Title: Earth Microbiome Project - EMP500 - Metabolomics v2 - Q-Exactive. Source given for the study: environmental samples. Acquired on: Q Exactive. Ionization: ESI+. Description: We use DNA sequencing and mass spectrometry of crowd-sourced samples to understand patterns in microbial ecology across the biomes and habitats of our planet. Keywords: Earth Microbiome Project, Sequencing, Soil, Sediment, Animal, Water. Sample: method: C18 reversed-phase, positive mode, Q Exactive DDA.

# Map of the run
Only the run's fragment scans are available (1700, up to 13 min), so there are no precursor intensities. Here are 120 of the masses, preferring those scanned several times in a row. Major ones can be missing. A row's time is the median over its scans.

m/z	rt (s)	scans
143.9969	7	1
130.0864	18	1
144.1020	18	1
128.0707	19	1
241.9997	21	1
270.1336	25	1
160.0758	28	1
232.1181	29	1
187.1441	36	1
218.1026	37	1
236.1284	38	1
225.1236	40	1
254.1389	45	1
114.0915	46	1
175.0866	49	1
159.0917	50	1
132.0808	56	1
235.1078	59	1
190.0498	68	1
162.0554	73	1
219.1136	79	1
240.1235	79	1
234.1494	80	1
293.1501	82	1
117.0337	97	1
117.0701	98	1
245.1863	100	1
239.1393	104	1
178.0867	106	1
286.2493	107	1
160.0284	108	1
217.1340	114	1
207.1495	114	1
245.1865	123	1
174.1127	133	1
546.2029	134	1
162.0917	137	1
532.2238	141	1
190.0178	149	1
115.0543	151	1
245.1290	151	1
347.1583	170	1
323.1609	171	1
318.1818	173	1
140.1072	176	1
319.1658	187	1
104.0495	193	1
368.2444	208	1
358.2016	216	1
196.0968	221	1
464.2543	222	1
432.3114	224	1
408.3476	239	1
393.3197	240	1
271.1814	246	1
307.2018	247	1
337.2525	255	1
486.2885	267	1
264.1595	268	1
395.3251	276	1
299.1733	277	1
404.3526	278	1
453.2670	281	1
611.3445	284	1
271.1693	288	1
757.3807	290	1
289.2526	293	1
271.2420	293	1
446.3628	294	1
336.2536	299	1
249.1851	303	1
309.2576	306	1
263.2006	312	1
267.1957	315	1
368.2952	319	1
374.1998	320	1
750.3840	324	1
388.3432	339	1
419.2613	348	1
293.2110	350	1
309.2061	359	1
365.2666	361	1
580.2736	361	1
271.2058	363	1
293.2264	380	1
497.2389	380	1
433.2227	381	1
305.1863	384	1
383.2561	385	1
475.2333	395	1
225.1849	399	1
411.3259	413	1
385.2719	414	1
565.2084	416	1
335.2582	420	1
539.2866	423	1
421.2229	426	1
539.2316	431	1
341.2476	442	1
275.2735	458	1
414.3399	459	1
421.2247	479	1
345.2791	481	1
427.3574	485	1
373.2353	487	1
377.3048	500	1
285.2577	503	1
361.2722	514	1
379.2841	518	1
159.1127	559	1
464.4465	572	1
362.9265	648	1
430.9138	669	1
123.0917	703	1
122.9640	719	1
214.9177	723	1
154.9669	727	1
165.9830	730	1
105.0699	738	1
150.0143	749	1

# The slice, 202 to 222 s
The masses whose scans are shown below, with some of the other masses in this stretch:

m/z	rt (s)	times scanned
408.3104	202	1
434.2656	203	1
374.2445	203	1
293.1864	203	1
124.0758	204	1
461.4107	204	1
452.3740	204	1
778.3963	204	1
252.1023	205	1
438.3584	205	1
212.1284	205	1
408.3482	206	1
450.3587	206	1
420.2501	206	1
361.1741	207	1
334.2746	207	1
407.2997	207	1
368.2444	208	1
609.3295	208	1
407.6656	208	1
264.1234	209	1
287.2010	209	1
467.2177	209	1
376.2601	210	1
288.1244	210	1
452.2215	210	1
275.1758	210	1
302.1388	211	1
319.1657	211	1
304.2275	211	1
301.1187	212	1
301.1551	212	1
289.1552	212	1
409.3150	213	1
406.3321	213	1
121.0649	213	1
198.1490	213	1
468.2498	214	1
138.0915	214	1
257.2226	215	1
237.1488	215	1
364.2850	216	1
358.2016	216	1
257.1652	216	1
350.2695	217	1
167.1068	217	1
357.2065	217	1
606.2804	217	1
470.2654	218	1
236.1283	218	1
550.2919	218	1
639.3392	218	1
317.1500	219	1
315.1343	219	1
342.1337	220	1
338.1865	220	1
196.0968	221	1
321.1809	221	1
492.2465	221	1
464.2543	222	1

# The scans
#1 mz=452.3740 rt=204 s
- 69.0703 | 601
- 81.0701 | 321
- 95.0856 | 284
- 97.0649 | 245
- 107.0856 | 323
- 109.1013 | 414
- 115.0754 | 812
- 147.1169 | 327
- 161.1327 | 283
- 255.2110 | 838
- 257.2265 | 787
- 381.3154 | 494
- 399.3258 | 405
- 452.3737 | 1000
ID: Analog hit: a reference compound | CCC1C(O)C2C(CC(O)C3(C)C(C(C)CC(C)C(=O)O)CCC23)C2(C)CCC(O)CC12 | [M+NH4]+ | delta -15.9949 | -O. Formula C27H46O4, [M+NH4]+. The formula is firmer than the structure.
Peak assignments:
- 452.3737 C27H50NO4+ (precursor)
- 399.3258 C27H43O2+
- 381.3154 C27H41O+
- 161.1327 C12H17+
- 147.1169 C11H15+
- 115.0754 C6H11O2+
- 109.1013 C8H13+
- 107.0856 C8H11+
- 97.0649 C6H9O+
- 95.0856 C7H11+
- 81.0701 C6H9+
- 69.0703 C5H9+

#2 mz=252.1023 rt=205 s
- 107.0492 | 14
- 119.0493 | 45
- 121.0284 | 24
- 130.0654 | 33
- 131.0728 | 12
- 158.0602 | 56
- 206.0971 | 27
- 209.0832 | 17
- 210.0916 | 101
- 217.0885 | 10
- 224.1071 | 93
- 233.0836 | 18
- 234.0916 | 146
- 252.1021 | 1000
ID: Ion formula C16H14NO2+; adduct and structure open.
Peak assignments:
- 252.1021 C16H14NO2+ (precursor)
- 234.0916 C16H12NO+
- 233.0836 C16H11NO+•
- 224.1071 C15H14NO+
- 210.0916 C14H12NO+
- 209.0832 C14H11NO+•
- 206.0971 C15H12N+
- 158.0602 C10H8NO+
- 130.0654 C9H8N+
- 121.0284 C7H5O2+
- 119.0493 C8H7O+
- 107.0492 C7H7O+

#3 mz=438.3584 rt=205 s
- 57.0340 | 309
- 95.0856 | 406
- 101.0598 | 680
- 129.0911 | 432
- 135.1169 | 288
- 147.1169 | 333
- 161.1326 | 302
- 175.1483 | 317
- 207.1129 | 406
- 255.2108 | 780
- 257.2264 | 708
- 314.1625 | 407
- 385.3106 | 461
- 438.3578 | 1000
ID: Small ions: 161.1326 C12H17+, 147.1169 C11H15+, 135.1169 C10H15+, 129.0911 C7H13O2+, 101.0598 C5H9O2+, 95.0856 C7H11+, 57.0340 C3H5O+. Formula candidates: C26H48NO4+ 0.50. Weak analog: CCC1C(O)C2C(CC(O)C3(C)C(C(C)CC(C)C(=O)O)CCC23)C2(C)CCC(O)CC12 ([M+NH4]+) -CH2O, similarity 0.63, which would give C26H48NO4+.

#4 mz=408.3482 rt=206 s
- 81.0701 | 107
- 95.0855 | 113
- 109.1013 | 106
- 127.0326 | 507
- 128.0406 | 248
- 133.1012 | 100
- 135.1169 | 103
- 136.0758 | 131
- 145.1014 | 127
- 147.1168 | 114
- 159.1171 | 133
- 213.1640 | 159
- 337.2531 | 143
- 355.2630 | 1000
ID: Small ions: 159.1171 C12H15+, 147.1168 C11H15+, 145.1014 C11H13+, 136.0758 C8H10NO+, 135.1169 C10H15+, 133.1012 C10H13+, 109.1013 C8H13+, 95.0855 C7H11+, 81.0701 C6H9+.

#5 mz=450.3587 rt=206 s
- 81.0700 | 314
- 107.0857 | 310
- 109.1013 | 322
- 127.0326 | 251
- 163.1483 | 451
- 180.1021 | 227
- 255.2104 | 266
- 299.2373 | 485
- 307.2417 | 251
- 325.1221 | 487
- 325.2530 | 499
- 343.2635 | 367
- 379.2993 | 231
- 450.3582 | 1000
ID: Tentative composition C27H48NO4+.
Peak assignments:
- 450.3582 C27H48NO4+ (precursor)
- 379.2993 C27H39O+
- 180.1021 C10H14NO2+
- 163.1483 C12H19+
- 109.1013 C8H13+
- 107.0857 C8H11+
- 81.0700 C6H9+
Chance of each structure for C27H44O4 [M+NH4]+:
- Calcitetrol, C=C1C(=CC=C2CCCC3(C)C2CCC3C(C)CCC(O)C(C)(C)O)CC(O)CC1O 0.11
- none of these 0.89

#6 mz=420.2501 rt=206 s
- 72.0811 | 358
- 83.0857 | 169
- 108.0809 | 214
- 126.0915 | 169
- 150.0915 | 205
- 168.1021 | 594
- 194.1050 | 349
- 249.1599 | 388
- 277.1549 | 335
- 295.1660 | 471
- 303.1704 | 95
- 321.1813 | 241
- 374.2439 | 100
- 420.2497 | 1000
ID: Ion formula C22H34N3O5+; adduct and structure open.
Peak assignments:
- 420.2497 C22H34N3O5+ (precursor)
- 374.2439 C21H32N3O3+
- 321.1813 C17H25N2O4+
- 303.1704 C17H23N2O3+
- 295.1660 C15H23N2O4+
- 277.1549 C15H21N2O3+
- 249.1599 C14H21N2O2+
- 194.1050 C10H14N2O2+•
- 168.1021 C9H14NO2+
- 150.0915 C9H12NO+
- 126.0915 C7H12NO+
- 108.0809 C7H10N+
- 83.0857 C6H11+
- 72.0811 C4H10N+

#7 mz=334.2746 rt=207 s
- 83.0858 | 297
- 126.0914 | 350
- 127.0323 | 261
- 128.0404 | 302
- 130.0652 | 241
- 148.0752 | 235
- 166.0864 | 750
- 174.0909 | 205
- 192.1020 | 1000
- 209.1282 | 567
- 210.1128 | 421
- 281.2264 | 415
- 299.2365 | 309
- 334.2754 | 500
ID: Tentative composition C21H36NO2+. Class: Steroids and steroid derivatives.
Peak assignments:
- 334.2754 C21H36NO2+ (precursor)
- 299.2365 C21H31O+
- 281.2264 C21H29+
- 192.1020 C11H14NO2+
- 174.0909 C11H12NO+
- 166.0864 C9H12NO2+
- 148.0752 C9H10NO+
- 130.0652 C9H8N+
- 126.0914 C7H12NO+
- 83.0858 C6H11+
Chance of each structure for C21H32O2 [M+NH4]+:
- pregnenolone, CC(=O)C1CCC2C3CC=C4CC(O)CCC4(C)C3CCC12C 0.16
- CC1(O)CC23CCC4C(CC=C5CC(O)CCC54C)C2CCC13 0.05
- 5beta-pregnan-3,20-dione, CC(=O)C1CCC2C3CCC4CC(=O)CCC4(C)C3CCC12C 0.04
- none of these 0.75

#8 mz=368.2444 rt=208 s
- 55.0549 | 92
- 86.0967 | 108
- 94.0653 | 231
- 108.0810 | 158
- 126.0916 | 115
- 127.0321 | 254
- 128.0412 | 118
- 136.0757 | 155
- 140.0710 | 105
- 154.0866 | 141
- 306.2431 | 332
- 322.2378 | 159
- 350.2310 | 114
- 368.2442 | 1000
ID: Tentative composition C20H34NO5+.
Peak assignments:
- 368.2442 C20H34NO5+ (precursor)
- 322.2378 C19H32NO3+
- 306.2431 C19H32NO2+
- 154.0866 C8H12NO2+
- 140.0710 C7H10NO2+
- 136.0757 C8H10NO+
- 126.0916 C7H12NO+
- 108.0810 C7H10N+
- 94.0653 C6H8N+
- 86.0967 C5H12N+
- 55.0549 C4H7+

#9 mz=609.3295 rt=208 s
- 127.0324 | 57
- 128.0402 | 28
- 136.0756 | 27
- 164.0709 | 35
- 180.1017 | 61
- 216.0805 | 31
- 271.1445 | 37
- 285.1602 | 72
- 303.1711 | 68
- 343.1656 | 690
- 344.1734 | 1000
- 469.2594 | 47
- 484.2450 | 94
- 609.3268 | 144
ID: Tentative composition C33H45N4O7+.
Peak assignments:
- 609.3268 C33H45N4O7+ (precursor)
- 484.2450 C26H34N3O6+
- 469.2594 C28H37O6+
- 344.1734 C19H24N2O4+•
- 343.1656 C19H23N2O4+
- 303.1711 C17H23N2O3+
- 285.1602 C17H21N2O2+
- 180.1017 C10H14NO2+

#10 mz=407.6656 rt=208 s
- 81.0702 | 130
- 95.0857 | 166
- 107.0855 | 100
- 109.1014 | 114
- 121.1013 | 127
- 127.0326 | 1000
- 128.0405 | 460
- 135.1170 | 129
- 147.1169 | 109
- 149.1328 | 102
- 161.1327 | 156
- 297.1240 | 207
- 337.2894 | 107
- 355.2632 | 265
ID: Small ions: 161.1327 C12H17+, 149.1328 C11H17+, 147.1169 C11H15+, 135.1170 C10H15+, 109.1014 C8H13+, 107.0855 C8H11+, 95.0857 C7H11+, 81.0702 C6H9+.

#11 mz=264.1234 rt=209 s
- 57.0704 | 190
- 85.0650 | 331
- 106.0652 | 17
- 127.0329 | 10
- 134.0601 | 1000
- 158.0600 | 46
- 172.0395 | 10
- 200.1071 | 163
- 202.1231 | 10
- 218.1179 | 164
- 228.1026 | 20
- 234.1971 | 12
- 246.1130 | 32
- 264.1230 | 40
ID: C14H18NO4+; most likely C14H17NO4 as [M+H]+. No structure assigned.
Peak assignments:
- 264.1230 C14H18NO4+ (precursor)
- 218.1179 C13H16NO2+
- 200.1071 C13H14NO+
- 158.0600 C10H8NO+
- 134.0601 C8H8NO+
- 85.0650 C5H9O+
- 57.0704 C4H9+

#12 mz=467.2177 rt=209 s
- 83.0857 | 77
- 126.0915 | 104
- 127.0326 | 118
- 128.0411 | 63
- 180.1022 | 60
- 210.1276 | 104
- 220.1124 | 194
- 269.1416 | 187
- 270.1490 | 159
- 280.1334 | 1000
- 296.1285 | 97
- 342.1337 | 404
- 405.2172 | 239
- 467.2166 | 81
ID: Tentative composition C26H31N2O6+.
Peak assignments:
- 467.2166 C26H31N2O6+ (precursor)
- 405.2172 C25H29N2O3+
- 342.1337 C19H20NO5+
- 296.1285 C18H18NO3+
- 280.1334 C18H18NO2+
- 270.1490 C17H20NO2+
- 269.1416 C17H19NO2+•
- 220.1124 C16H14N+
- 210.1276 C15H16N+
- 180.1022 C10H14NO2+
- 126.0915 C7H12NO+
- 83.0857 C6H11+

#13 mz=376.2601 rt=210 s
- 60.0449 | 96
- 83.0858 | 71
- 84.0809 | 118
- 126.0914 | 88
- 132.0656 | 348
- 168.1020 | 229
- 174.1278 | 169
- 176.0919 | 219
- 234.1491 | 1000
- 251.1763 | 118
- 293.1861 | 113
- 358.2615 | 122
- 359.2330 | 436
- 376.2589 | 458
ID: C21H34N3O3+; most likely C21H33N3O3 as [M+H]+. No structure assigned.
Peak assignments:
- 376.2589 C21H34N3O3+ (precursor)
- 359.2330 C21H31N2O3+
- 293.1861 C16H25N2O3+
- 251.1763 C14H23N2O2+
- 234.1491 C14H20NO2+
- 174.1278 C12H16N+
- 168.1020 C9H14NO2+
- 132.0656 C5H10NO3+
- 126.0914 C7H12NO+
- 84.0809 C5H10N+
- 83.0858 C6H11+
- 60.0449 C2H6NO+

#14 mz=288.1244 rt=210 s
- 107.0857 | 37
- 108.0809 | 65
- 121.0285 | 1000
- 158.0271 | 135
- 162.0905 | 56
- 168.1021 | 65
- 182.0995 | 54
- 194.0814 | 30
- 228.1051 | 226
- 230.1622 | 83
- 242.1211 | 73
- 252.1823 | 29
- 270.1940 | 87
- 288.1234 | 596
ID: Tentative composition C16H18NO4+.
Peak assignments:
- 288.1234 C16H18NO4+ (precursor)
- 168.1021 C9H14NO2+
- 162.0905 C10H12NO+
- 121.0285 C7H5O2+
- 108.0809 C7H10N+

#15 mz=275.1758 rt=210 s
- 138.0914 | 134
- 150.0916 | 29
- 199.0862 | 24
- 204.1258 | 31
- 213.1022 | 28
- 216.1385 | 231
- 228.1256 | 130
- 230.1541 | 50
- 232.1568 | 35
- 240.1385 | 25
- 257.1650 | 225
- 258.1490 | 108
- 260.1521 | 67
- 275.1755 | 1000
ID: Ion formula C16H23N2O2+; adduct and structure open.
Peak assignments:
- 275.1755 C16H23N2O2+ (precursor)
- 260.1521 C15H20N2O2+•
- 258.1490 C16H20NO2+
- 257.1650 C16H21N2O+
- 240.1385 C16H18NO+
- 232.1568 C14H20N2O+•
- 230.1541 C15H20NO+
- 228.1256 C14H16N2O+•
- 216.1385 C14H18NO+
- 213.1022 C13H13N2O+
- 204.1258 C12H16N2O+•
- 150.0916 C9H12NO+
- 138.0914 C8H12NO+

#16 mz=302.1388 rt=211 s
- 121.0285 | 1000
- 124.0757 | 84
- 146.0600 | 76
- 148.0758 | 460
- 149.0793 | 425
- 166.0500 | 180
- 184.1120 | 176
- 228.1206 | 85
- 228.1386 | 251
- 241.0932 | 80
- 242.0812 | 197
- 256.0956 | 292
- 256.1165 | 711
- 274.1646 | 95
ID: C17H20NO4+; most likely C17H19NO4 as [M+H]+. No structure assigned.
Peak assignments:
- 242.0812 C14H12NO3+
- 228.1386 C15H18NO+
- 184.1120 C13H14N+
- 166.0500 C8H8NO3+
- 148.0758 C9H10NO+
- 146.0600 C9H8NO+
- 124.0757 C7H10NO+
- 121.0285 C7H5O2+

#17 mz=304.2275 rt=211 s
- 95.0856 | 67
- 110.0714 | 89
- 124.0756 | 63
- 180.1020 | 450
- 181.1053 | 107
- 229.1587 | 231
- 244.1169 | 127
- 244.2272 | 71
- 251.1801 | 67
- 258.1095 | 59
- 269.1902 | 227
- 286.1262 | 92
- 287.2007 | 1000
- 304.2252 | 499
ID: Ion formula C19H30NO2+; adduct and structure open.
Peak assignments:
- 304.2252 C19H30NO2+ (precursor)
- 287.2007 C19H27O2+
- 269.1902 C19H25O+
- 251.1801 C19H23+
- 229.1587 C16H21O+
- 180.1020 C10H14NO2+
- 95.0856 C7H11+

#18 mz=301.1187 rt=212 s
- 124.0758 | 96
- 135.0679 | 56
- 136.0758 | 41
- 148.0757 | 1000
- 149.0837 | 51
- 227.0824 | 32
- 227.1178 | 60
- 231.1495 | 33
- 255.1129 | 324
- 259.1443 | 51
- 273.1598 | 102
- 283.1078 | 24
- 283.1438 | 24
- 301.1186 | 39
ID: C16H17N2O4+; most likely C16H16N2O4 as [M+H]+. No structure assigned.
Peak assignments:
- 301.1186 C16H17N2O4+ (precursor)
- 255.1129 C15H15N2O2+
- 227.1178 C14H15N2O+
- 148.0757 C9H10NO+
- 136.0758 C8H10NO+
- 124.0758 C7H10NO+

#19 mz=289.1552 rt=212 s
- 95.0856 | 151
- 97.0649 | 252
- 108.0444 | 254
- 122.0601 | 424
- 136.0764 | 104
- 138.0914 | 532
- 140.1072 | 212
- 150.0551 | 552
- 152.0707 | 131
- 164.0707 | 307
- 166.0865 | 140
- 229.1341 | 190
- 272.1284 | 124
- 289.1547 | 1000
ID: Ion formula C16H21N2O3+; adduct and structure open.
Peak assignments:
- 289.1547 C16H21N2O3+ (precursor)
- 272.1284 C16H18NO3+
- 229.1341 C14H17N2O+
- 166.0865 C9H12NO2+
- 164.0707 C9H10NO2+
- 152.0707 C8H10NO2+
- 150.0551 C8H8NO2+
- 140.1072 C8H14NO+
- 138.0914 C8H12NO+
- 136.0764 C8H10NO+
- 122.0601 C7H8NO+
- 108.0444 C6H6NO+
- 97.0649 C6H9O+
- 95.0856 C7H11+

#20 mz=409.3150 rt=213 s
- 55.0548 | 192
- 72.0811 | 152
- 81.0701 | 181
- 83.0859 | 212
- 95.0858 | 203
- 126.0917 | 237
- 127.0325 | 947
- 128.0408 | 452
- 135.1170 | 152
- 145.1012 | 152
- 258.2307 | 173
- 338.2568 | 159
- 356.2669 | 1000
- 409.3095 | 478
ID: Tentative composition C24H42NO4+. What was isolated is the M+1 isotope of that ion.

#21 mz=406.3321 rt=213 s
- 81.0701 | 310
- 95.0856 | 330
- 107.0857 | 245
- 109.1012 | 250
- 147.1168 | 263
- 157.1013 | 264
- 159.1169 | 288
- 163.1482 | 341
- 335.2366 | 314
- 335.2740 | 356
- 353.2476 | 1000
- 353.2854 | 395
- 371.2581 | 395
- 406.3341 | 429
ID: Ion formula C25H44NO3+; adduct and structure open.
Peak assignments:
- 406.3341 C25H44NO3+ (precursor)
- 335.2740 C25H35+
- 163.1482 C12H19+
- 159.1169 C12H15+
- 157.1013 C12H13+
- 147.1168 C11H15+
- 109.1012 C8H13+
- 107.0857 C8H11+
- 95.0856 C7H11+
- 81.0701 C6H9+

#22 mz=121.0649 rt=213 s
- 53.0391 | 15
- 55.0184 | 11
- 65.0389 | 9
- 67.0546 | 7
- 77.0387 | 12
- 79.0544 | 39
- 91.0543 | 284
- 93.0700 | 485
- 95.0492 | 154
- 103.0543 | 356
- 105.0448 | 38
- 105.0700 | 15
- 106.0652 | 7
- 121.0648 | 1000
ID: Ion formula C8H9O+; adduct and structure open. Class: Benzene and substituted derivatives.
Peak assignments:
- 121.0648 C8H9O+ (precursor)
- 103.0543 C8H7+
- 95.0492 C6H7O+
- 93.0700 C7H9+
- 91.0543 C7H7+
- 79.0544 C6H7+

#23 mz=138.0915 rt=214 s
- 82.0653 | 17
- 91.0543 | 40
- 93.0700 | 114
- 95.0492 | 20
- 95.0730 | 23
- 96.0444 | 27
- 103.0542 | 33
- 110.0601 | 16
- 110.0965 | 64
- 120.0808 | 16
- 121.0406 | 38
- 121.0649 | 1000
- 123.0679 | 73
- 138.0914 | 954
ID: Ion formula C8H12NO+; adduct and structure open.
Peak assignments:
- 138.0914 C8H12NO+ (precursor)
- 121.0649 C8H9O+
- 110.0965 C7H12N+
- 93.0700 C7H9+

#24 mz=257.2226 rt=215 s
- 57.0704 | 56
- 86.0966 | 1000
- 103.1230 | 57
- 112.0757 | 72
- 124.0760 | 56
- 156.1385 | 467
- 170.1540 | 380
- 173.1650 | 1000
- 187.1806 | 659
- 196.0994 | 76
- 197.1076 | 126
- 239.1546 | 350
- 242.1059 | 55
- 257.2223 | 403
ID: C14H29N2O2+; most likely C14H28N2O2 as [M+H]+. No structure assigned.
Peak assignments:
- 257.2223 C14H29N2O2+ (precursor)
- 187.1806 C10H23N2O+
- 173.1650 C9H21N2O+
- 170.1540 C10H20NO+
- 156.1385 C9H18NO+
- 124.0760 C7H10NO+
- 112.0757 C6H10NO+
- 103.1230 C5H15N2+
- 86.0966 C5H12N+
- 57.0704 C4H9+
Chance of each structure for C14H28N2O2 [M+H]+:
- CCCCC(=O)NCCCCCNC(=O)CCC (in silico) 0.14
- none of these 0.86

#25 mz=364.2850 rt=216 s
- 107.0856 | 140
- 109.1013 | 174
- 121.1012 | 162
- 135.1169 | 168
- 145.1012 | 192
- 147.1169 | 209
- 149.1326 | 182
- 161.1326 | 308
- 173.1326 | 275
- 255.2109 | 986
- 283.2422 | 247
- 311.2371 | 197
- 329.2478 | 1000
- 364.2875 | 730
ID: Neutral losses: H2O + NH3 to 329.2478. Formula candidates: C22H38NO3+ 0.90. If right, neutral C22H37NO3, [M+H]+. Assuming C22H38NO3+: peaks explained: 329.2478 C22H33O2+, 311.2371 C22H31O+, 283.2422 C21H31+, 255.2109 C19H27+, 173.1326 C13H17+, 161.1326 C12H17+, 149.1326 C11H17+, 147.1169 C11H15+, 145.1012 C11H13+, 135.1169 C10H15+, 109.1013 C8H13+, 107.0856 C8H11+.

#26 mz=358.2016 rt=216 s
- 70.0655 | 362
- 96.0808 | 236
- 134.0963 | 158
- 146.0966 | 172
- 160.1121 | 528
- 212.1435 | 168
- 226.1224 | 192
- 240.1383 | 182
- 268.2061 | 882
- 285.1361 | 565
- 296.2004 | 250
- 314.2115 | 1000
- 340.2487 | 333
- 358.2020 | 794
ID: Ion formula C21H28NO4+; adduct and structure open.
Peak assignments:
- 358.2020 C21H28NO4+ (precursor)
- 314.2115 C20H28NO2+
- 296.2004 C20H26NO+
- 285.1361 C17H19NO3+•
- 268.2061 C19H26N+
- 240.1383 C16H18NO+
- 226.1224 C15H16NO+
- 212.1435 C15H18N+
- 160.1121 C11H14N+
- 146.0966 C10H12N+
- 134.0963 C9H12N+
- 96.0808 C6H10N+
- 70.0655 C4H8N+

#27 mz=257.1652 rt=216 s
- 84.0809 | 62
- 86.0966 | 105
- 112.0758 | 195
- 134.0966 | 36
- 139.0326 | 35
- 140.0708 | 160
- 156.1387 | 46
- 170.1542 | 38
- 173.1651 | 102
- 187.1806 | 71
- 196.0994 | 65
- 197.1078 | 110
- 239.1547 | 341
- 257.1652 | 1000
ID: C16H21N2O+; most likely C16H20N2O as [M+H]+. No structure assigned.
Peak assignments:
- 257.1652 C16H21N2O+ (precursor)
- 239.1547 C16H19N2+
- 197.1078 C13H13N2+
- 196.0994 C13H12N2+•
- 134.0966 C9H12N+
- 112.0758 C6H10NO+
- 86.0966 C5H12N+
- 84.0809 C5H10N+

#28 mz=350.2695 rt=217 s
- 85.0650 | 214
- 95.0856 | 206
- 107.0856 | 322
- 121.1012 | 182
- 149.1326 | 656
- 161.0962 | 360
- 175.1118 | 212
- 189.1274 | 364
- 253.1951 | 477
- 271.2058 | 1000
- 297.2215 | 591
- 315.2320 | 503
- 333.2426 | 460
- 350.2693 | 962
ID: Ion formula C21H36NO3+; adduct and structure open.
Peak assignments:
- 350.2693 C21H36NO3+ (precursor)
- 333.2426 C21H33O3+
- 315.2320 C21H31O2+
- 297.2215 C21H29O+
- 271.2058 C19H27O+
- 253.1951 C19H25+
- 189.1274 C13H17O+
- 175.1118 C12H15O+
- 161.0962 C11H13O+
- 149.1326 C11H17+
- 107.0856 C8H11+
- 95.0856 C7H11+
- 85.0650 C5H9O+

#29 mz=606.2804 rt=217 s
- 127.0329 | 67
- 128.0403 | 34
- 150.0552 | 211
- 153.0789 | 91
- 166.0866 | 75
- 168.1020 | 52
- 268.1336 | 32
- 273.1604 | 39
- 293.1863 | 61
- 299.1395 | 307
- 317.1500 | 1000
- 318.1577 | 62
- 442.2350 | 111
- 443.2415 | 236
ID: Small ions: 168.1020 C9H14NO2+, 166.0866 C9H12NO2+.

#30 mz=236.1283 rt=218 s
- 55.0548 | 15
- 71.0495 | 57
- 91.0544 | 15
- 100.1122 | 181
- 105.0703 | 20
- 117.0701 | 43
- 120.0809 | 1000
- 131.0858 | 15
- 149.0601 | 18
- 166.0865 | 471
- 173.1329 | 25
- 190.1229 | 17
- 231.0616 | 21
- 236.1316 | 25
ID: Level 2: Phe-C4:0 | C13H17NO3 | [M+H]+ | CCCC(=O)NC(Cc1ccccc1)C(=O)O.
Peak assignments:
- 190.1229 C12H16NO+
- 166.0865 C9H12NO2+
- 149.0601 C9H9O2+
- 120.0809 C8H10N+ phenylalanine immonium
- 71.0495 C4H7O+

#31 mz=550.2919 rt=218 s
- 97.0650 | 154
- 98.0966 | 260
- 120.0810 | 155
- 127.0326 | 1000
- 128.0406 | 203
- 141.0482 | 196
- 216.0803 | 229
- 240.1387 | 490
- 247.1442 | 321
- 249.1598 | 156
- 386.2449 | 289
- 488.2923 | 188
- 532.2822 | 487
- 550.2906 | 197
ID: Neutral losses: H2O to 532.2822. Small ions: 120.0810 C8H10N+, 98.0966 C6H12N+, 97.0650 C6H9O+.

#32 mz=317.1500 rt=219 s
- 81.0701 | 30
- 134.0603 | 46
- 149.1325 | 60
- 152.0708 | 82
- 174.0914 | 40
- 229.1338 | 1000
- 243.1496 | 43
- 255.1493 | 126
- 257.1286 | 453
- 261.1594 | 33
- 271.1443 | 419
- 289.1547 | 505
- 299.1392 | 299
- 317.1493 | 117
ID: Ion formula C17H21N2O4+; adduct and structure open. Class: Tetrapyrroles and derivatives.
Peak assignments:
- 317.1493 C17H21N2O4+ (precursor)
- 299.1392 C17H19N2O3+
- 289.1547 C16H21N2O3+
- 271.1443 C16H19N2O2+
- 257.1286 C15H17N2O2+
- 255.1493 C16H19N2O+
- 243.1496 C15H19N2O+
- 229.1338 C14H17N2O+
- 152.0708 C8H10NO2+
- 149.1325 C11H17+
- 134.0603 C8H8NO+

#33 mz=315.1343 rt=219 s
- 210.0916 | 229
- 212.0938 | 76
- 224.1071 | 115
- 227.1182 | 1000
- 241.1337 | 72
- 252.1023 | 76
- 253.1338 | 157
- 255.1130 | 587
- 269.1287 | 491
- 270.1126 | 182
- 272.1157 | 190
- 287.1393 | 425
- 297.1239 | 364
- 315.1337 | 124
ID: C17H19N2O4+; most likely C17H18N2O4 as [M+H]+. No structure assigned.
Peak assignments:
- 315.1337 C17H19N2O4+ (precursor)
- 297.1239 C17H17N2O3+
- 287.1393 C16H19N2O3+
- 272.1157 C15H16N2O3+•
- 270.1126 C16H16NO3+
- 269.1287 C16H17N2O2+
- 255.1130 C15H15N2O2+
- 253.1338 C16H17N2O+
- 252.1023 C16H14NO2+
- 241.1337 C15H17N2O+
- 227.1182 C14H15N2O+
- 224.1071 C15H14NO+
- 210.0916 C14H12NO+
Chance of each structure for C17H18N2O4 [M+H]+:
- C=CC1=C(C)C(=O)NC1=Cc1[nH]c(C=O)c(CCC(=O)O)c1C 0.18
- C=CC1=C(C)C(=Cc2[nH]c(C=O)c(CCC(=O)O)c2C)NC1=O 0.09
- none of these 0.73

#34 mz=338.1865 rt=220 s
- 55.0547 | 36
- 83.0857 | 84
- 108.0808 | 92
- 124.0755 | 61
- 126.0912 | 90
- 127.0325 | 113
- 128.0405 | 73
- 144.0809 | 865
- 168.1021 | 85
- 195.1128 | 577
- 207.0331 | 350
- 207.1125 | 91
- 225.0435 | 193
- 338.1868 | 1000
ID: C20H24N3O2+; most likely C20H23N3O2 as [M+H]+. No structure assigned.
Peak assignments:
- 338.1868 C20H24N3O2+ (precursor)
- 207.1125 C11H15N2O2+
- 195.1128 C10H15N2O2+
- 168.1021 C9H14NO2+
- 144.0809 C10H10N+
- 126.0912 C7H12NO+
- 124.0755 C7H10NO+
- 108.0808 C7H10N+
- 83.0857 C6H11+
- 55.0547 C4H7+
Chance of each structure for C20H23N3O2 [M+H]+:
- CC1OC=C(C(N)=O)C2CC3c4[nH]c5ccccc5c4CCN3CC12 0.14
- none of these 0.86

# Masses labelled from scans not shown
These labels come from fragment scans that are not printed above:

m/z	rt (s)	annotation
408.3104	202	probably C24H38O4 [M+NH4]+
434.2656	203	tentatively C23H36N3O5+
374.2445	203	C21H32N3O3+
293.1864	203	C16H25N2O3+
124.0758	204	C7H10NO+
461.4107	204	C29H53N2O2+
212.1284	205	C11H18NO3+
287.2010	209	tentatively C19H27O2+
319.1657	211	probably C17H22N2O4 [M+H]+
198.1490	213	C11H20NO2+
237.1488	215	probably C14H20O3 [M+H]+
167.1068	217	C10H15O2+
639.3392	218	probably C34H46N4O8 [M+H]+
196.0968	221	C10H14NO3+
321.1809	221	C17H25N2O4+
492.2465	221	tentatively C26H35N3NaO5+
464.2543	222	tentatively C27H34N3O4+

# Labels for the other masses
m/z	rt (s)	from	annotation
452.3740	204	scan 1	probably C27H46O4 [M+NH4]+
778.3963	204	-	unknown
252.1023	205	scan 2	C16H14NO2+
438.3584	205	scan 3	unknown
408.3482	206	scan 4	unknown
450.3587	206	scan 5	tentatively C27H48NO4+
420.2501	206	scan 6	C22H34N3O5+
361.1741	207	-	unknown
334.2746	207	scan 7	tentatively C21H36NO2+
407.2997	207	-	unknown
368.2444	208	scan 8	tentatively C20H34NO5+
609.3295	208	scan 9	tentatively C33H45N4O7+
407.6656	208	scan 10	unknown
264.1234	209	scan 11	probably C14H17NO4 [M+H]+
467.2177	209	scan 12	tentatively C26H31N2O6+
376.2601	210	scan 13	probably C21H33N3O3 [M+H]+
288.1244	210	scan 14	tentatively C16H18NO4+
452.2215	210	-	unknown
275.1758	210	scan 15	C16H23N2O2+
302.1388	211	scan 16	probably C17H19NO4 [M+H]+
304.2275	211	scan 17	C19H30NO2+
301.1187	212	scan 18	probably C16H16N2O4 [M+H]+
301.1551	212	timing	probably [M+H-H2O]+ of the molecule that gives 319.1657 (C17H22N2O4)
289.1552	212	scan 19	C16H21N2O3+
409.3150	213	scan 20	perhaps an isotope peak of C24H42NO4+
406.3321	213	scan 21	C25H44NO3+
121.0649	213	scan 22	C8H9O+
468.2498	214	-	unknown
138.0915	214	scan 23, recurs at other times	C8H12NO+ (perhaps background, or a peak's tail)
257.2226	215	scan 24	probably C14H28N2O2 [M+H]+
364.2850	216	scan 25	unknown
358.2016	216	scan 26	C21H28NO4+
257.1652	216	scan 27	probably C16H20N2O [M+H]+
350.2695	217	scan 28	C21H36NO3+
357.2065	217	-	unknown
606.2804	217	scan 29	unknown
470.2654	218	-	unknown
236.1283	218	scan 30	putatively Phe-C4:0, C13H17NO3 [M+H]+
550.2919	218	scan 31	unknown
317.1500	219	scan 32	C17H21N2O4+
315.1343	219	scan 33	probably C17H18N2O4 [M+H]+
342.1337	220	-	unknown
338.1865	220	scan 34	probably C20H23N3O2 [M+H]+

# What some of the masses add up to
- At 211 s, 2 masses probably come from one molecule, C17H22N2O4: 319.1657 [M+H]+ and 301.1551 [M+H-H2O]+.